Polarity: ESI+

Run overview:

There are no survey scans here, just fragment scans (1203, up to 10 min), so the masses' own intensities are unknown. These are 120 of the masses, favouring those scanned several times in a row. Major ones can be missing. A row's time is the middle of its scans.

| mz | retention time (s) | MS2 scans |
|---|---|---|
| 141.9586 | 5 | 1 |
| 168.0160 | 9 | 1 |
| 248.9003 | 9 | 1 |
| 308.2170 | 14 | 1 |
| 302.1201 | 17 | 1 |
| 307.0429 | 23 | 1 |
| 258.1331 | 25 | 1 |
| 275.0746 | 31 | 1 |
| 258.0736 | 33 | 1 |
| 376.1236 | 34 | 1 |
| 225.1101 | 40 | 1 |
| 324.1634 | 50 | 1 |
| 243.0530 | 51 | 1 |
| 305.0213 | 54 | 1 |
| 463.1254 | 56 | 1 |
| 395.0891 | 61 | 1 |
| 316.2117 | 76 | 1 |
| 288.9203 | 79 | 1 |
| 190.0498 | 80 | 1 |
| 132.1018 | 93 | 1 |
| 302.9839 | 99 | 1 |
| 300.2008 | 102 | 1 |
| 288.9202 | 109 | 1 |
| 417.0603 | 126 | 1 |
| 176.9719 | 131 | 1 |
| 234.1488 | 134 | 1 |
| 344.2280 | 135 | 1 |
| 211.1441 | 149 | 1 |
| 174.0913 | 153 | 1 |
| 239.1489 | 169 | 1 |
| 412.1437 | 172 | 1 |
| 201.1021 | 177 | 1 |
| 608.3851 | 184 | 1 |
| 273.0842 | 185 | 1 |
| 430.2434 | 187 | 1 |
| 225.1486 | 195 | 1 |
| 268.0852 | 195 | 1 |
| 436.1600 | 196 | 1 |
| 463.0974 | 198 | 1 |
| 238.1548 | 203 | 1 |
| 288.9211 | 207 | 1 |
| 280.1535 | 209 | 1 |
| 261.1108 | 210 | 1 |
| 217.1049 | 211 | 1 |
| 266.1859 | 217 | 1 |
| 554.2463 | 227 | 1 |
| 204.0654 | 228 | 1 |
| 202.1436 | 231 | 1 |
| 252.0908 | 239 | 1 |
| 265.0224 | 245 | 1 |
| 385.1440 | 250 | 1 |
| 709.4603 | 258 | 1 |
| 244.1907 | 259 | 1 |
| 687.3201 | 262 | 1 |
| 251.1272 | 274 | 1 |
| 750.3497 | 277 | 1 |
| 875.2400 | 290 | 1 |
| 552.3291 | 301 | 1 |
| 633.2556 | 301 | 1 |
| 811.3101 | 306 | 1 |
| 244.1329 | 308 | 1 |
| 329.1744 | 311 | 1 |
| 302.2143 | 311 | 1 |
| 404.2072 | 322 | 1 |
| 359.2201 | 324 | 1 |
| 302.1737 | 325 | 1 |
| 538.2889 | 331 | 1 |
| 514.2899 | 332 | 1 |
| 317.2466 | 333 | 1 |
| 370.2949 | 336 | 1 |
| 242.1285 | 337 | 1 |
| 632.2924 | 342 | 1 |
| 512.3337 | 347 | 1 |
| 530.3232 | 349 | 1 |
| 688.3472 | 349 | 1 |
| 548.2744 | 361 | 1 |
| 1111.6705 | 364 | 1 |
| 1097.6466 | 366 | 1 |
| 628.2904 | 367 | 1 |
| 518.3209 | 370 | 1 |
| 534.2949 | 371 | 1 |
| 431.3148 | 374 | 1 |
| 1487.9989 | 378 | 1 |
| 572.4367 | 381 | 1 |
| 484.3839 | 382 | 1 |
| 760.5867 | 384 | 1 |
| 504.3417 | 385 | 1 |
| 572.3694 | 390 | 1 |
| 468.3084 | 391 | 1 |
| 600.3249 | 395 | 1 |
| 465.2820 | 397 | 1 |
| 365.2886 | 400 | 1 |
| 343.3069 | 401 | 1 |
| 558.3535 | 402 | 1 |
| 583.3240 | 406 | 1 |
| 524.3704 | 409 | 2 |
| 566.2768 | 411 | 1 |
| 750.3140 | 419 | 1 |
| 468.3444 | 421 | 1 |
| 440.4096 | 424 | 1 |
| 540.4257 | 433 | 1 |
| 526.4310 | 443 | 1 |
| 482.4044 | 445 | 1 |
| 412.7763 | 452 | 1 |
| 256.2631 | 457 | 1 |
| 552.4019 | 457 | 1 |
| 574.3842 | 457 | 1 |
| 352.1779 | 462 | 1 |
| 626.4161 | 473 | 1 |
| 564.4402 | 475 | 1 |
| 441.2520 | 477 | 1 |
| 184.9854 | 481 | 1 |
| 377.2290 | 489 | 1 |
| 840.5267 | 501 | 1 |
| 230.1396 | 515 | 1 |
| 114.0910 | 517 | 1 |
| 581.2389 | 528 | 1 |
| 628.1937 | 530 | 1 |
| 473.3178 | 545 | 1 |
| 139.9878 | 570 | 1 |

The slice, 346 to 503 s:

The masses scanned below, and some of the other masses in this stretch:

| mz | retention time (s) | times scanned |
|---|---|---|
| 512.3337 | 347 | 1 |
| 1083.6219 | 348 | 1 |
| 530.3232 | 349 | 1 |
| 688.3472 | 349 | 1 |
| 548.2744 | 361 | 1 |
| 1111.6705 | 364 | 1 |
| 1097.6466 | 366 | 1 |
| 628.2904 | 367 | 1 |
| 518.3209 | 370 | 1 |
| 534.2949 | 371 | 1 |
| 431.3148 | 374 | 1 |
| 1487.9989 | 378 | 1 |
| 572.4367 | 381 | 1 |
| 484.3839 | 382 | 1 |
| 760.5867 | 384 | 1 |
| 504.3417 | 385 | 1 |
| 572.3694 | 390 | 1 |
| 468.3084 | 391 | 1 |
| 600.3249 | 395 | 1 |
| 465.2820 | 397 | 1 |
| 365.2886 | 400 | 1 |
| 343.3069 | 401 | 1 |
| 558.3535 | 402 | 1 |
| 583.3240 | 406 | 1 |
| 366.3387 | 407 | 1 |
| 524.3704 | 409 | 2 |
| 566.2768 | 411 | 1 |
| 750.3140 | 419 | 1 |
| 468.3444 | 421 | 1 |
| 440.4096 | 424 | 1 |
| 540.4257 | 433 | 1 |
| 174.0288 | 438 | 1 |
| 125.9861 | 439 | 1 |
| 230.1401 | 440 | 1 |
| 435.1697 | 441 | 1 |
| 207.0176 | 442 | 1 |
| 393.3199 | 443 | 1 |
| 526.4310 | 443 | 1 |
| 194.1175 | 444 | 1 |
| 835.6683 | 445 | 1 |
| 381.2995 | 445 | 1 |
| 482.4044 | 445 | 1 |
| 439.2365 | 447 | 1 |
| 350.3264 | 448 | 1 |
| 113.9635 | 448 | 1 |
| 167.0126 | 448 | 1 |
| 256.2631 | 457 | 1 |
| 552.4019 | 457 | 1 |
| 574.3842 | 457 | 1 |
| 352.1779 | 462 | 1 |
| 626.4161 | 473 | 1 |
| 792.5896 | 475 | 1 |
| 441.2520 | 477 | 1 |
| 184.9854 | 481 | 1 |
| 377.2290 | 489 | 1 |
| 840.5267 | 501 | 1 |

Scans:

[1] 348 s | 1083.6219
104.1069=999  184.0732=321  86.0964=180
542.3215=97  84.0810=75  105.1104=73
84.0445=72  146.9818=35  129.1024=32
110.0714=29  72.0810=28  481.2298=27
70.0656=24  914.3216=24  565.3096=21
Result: By mass alone: 104.1069 C5H14NO+, 86.0964 C5H12N+, 84.0810 C5H10N+, 84.0445 C4H6NO+. Often a marker: 104.1069 (choline); isomers are possible.

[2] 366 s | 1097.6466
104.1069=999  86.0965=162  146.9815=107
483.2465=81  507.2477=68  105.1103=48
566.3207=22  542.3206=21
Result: By mass alone: 104.1069 C5H14NO+, 86.0965 C5H12N+. Often a marker: 104.1069 (choline), 86.0965 (leucine or isoleucine immonium); isomers are possible.

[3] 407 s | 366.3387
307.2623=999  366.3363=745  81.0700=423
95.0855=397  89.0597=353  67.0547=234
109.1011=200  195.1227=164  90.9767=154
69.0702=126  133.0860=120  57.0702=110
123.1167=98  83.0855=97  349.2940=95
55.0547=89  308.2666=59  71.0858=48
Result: Best ion formula, uncertain: C23H44NO2+. Confidence 0.75.
Assigned peaks: 55.0547 = C4H7+ | 57.0702 = C4H9+ | 67.0547 = C5H7+ | 69.0702 = C5H9+ | 71.0858 = C5H11+ | 81.0700 = C6H9+ | 83.0855 = C6H11+ | 95.0855 = C7H11+ | 109.1011 = C8H13+ | 123.1167 = C9H15+ | 307.2623 = C20H35O2+ (loss of C3H9N) | 366.3363 = C23H44NO2+ (precursor)

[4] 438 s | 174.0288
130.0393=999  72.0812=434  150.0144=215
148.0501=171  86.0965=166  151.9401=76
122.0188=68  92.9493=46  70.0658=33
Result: Neutral losses: CO2 to 130.0393.

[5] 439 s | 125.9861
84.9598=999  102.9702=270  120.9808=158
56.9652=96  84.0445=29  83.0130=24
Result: Likely calcium adduct ion: CaC3H4NO2+. Confidence 0.65.

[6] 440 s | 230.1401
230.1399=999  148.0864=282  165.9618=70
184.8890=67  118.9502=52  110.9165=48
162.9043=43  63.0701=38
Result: Best ion formula, uncertain: C12H16N5+. This scan alone may not settle the call.

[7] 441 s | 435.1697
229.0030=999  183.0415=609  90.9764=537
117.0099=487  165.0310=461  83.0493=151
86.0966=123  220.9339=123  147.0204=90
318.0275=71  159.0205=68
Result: By mass alone: 86.0966 C5H12N+, 83.0493 C5H7O+.

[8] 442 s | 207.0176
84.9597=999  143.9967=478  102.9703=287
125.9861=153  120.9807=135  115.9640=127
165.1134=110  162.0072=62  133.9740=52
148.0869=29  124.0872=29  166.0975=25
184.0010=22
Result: Reads as inorganic or metal-containing ion. Confidence 0.80.

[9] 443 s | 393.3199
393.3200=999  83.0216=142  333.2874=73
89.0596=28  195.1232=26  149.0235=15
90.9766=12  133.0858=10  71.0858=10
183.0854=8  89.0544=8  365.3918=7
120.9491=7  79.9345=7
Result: Best ion formula, uncertain: C20H42N4NaO2+. Another ion of the same compound would help confirm this. Confidence 0.71.
Assigned peaks: 71.0858 = C5H11+ | 183.0854 = C5H12N4NaO2+ | 333.2874 = C19H38N2NaO+ (loss of CH4N2O) | 393.3200 = C20H42N4NaO2+ (precursor)

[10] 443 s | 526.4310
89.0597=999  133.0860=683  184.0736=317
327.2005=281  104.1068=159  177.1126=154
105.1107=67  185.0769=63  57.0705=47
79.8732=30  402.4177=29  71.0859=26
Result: By mass alone: 133.0860 C6H13O3+, 104.1068 C5H14NO+, 89.0597 C4H9O2+. Often a marker: 133.0860 (polyethylene glycol unit), 104.1068 (choline), 89.0597 (polyethylene glycol unit); isomers are possible.

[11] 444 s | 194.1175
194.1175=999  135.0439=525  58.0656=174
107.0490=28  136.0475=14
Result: [M]+ of C11H16NO2; best candidate, uncertain: (4-carboxyphenyl)methyl-trimethylazanium, C[N+](C)(C)Cc1ccc(C(=O)O)cc1. Confidence 0.58.
Assigned peaks: 58.0656 = C3H8N+ | 107.0490 = C7H7O+ (loss of C4H9NO) | 135.0439 = C8H7O2+ (loss of C3H9N) | 194.1175 = C11H16NO2+ (precursor)
Structure candidates for C11H16NO2 [M]+, most likely first: 0.58 (4-carboxyphenyl)methyl-trimethylazanium, C[N+](C)(C)Cc1ccc(C(=O)O)cc1 | 0.06 (3-carboxyphenyl)methyl-trimethylazanium, C[N+](C)(C)Cc1cccc(C(=O)O)c1 | 0.36 other

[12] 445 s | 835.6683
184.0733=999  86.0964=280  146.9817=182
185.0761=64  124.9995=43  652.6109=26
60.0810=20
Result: Best ion formula, uncertain: C47H93N2NaO6P+. Confidence 0.60.
Assigned peaks: 86.0964 = C5H12N+ | 146.9817 = C2H5NaO4P+

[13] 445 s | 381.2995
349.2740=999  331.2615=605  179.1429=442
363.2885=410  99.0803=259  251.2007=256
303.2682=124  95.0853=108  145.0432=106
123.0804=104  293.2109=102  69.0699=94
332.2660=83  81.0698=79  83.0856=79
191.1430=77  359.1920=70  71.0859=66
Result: C23H41O4+; most likely C23H40O4 as [M+H]+. No structure assigned. Confidence 0.80.
Assigned peaks: 69.0699 = C5H9+ | 71.0859 = C5H11+ | 81.0698 = C6H9+ | 83.0856 = C6H11+ | 95.0853 = C7H11+ | 99.0803 = C6H11O+ | 123.0804 = C8H11O+ | 179.1429 = C12H19O+ | 191.1430 = C13H19O+ | 251.2007 = C16H27O2+ | 293.2109 = C18H29O3+ (loss of C5H12O) | 303.2682 = C21H35O+ (loss of C2H6O3) | 349.2740 = C22H37O3+ (loss of CH4O) | 363.2885 = C23H39O3+ (loss of H2O)

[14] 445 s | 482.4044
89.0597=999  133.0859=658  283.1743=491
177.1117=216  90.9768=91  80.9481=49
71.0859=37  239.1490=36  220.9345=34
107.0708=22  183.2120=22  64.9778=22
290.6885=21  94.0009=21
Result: C25H56NO7+; most likely C25H52O7 as [M+NH4]+. No structure assigned. Confidence 0.88. Class: Organooxygen compounds.
Assigned peaks: 283.1743 = C12H27O7+
Structure candidates for C25H52O7 [M+NH4]+, most likely first: 0.27 CCCCCCCCCCCCCOCCOCCOCCOCCOCCOCCO | 0.08 CCCCCCCCCCCC(C)OCCOCCOCCOCCOCCOCCO (in silico) | 0.65 other

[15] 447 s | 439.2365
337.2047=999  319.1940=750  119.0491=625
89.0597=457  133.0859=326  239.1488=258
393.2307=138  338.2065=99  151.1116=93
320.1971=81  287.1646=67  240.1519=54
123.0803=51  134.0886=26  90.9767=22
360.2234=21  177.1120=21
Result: Neutral losses: CH2O2 to 393.2307. By mass alone: 151.1116 C10H15O+, 133.0859 C6H13O3+, 123.0803 C8H11O+, 89.0597 C4H9O2+. Often a marker: 133.0859 (polyethylene glycol unit), 89.0597 (polyethylene glycol unit); isomers are possible.

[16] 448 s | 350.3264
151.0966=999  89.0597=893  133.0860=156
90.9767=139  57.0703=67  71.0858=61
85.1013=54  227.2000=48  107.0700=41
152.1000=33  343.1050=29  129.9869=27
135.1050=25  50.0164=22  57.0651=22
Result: [M+NH4]+ of C19H40O4; a weak lead is 2-[2-(2-tridecoxyethoxy)ethoxy]ethanol, CCCCCCCCCCCCCOCCOCCOCCO or something close to it. Confidence 0.50. Class: Organooxygen compounds.
Assigned peaks: 57.0703 = C4H9+ | 71.0858 = C5H11+ | 85.1013 = C6H13+ | 107.0700 = C4H11O3+ | 151.0966 = C6H15O4+

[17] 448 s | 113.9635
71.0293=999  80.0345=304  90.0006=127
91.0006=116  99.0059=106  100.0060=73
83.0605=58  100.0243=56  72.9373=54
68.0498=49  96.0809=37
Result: Likely iron adduct ion: FeC2H4NO+. This scan alone may not settle the call. Confidence 0.93.

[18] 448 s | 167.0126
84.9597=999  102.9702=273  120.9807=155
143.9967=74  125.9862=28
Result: Reads as inorganic or metal-containing ion. Confidence 0.80.

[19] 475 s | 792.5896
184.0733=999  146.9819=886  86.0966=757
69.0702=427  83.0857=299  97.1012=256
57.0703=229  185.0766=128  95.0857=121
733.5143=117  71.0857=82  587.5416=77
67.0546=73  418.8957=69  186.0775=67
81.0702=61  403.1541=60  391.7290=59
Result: Likely the lipid PC O-38:6 (C46H82NO7P, [M+H]+). Confidence 0.90.
Assigned peaks: 57.0703 = C4H9+ | 67.0546 = C5H7+ | 69.0702 = C5H9+ | 71.0857 = C5H11+ | 81.0702 = C6H9+ | 83.0857 = C6H11+ | 86.0966 = C5H12N+ | 95.0857 = C7H11+ | 97.1012 = C7H13+ | 184.0733 = C5H15NO4P+ | 587.5416 = C39H71O3+ | 733.5143 = C43H74O7P+ (loss of C3H9N)

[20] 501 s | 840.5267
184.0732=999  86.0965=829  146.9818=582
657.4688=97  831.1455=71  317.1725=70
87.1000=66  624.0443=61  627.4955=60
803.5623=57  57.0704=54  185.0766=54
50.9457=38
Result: By mass alone: 86.0965 C5H12N+, 57.0704 C4H9+.

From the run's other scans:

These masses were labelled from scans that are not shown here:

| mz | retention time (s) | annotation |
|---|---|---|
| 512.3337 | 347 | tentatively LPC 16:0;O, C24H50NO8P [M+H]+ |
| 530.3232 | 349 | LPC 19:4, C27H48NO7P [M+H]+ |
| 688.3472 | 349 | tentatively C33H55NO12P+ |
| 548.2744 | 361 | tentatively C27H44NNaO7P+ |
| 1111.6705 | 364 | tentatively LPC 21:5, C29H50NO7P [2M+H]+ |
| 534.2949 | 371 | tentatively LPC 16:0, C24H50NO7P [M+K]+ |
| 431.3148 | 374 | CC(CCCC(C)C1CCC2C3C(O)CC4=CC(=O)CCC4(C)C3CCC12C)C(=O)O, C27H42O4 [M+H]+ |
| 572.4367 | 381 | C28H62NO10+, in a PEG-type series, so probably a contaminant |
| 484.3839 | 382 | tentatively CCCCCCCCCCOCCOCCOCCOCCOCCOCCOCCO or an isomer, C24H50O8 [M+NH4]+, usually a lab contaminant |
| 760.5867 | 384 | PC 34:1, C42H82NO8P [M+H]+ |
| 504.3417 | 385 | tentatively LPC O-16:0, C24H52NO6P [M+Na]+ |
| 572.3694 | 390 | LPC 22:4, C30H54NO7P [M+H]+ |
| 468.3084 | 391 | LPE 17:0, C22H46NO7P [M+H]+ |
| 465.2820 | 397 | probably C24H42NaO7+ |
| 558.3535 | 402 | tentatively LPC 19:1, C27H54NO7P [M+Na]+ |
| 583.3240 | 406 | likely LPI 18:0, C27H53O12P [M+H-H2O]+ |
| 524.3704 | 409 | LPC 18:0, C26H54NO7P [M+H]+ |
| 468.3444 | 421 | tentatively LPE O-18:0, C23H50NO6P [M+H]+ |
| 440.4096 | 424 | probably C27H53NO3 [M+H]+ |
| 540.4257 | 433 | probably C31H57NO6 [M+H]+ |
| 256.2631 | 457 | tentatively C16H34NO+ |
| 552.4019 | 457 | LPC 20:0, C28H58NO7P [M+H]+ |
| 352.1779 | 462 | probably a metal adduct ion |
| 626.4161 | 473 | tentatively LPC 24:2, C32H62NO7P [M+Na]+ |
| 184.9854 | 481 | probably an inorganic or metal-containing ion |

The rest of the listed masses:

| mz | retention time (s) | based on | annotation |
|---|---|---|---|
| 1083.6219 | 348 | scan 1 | unknown |
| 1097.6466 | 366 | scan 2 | unknown |
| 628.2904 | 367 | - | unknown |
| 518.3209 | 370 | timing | probably [M+Na]+ of the molecule that gives 534.2949 (tentatively LPC 16:0) |
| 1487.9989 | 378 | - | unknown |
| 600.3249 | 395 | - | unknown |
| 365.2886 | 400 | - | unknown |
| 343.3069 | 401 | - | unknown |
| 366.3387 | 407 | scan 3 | tentatively C23H44NO2+ |
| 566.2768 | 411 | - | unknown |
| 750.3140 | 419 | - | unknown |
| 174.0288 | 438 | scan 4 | unknown |
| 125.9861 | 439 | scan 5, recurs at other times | probably a calcium adduct ion (perhaps background, or a peak's tail) |
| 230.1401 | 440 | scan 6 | tentatively C12H16N5+ |
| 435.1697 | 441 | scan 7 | unknown |
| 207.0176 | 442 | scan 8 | probably an inorganic or metal-containing ion |
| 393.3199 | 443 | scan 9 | tentatively C20H42N4NaO2+ |
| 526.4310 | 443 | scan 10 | unknown |
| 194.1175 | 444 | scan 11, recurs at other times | tentatively (4-carboxyphenyl)methyl-trimethylazanium, C11H16NO2 [M]+, usually a lab contaminant (perhaps background, or a peak's tail) |
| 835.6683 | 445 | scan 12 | tentatively C47H93N2NaO6P+ |
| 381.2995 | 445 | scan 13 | probably C23H40O4 [M+H]+ |
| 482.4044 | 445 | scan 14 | probably C25H52O7 [M+NH4]+ |
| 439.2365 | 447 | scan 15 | unknown |
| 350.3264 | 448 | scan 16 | tentatively 2-[2-(2-tridecoxyethoxy)ethoxy]ethanol or an isomer, C19H40O4 [M+NH4]+, usually a lab contaminant |
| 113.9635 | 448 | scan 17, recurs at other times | probably an iron adduct ion (perhaps background, or a peak's tail) |
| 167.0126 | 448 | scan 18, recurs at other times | probably an inorganic or metal-containing ion (perhaps background, or a peak's tail) |
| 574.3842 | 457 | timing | probably [M+Na]+ of the molecule that gives 552.4019 (LPC 20:0) |
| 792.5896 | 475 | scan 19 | likely PC O-38:6, C46H82NO7P [M+H]+ |
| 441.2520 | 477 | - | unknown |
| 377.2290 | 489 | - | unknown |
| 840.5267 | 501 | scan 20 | unknown |

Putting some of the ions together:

- At 371 s, 2 masses probably come from one molecule, tentatively LPC 16:0 (C24H50NO7P): 534.2949 [M+K]+ and 518.3209 [M+Na]+.
- At 457 s, 2 masses probably come from one molecule, LPC 20:0 (C28H58NO7P): 552.4019 [M+H]+ and 574.3842 [M+Na]+.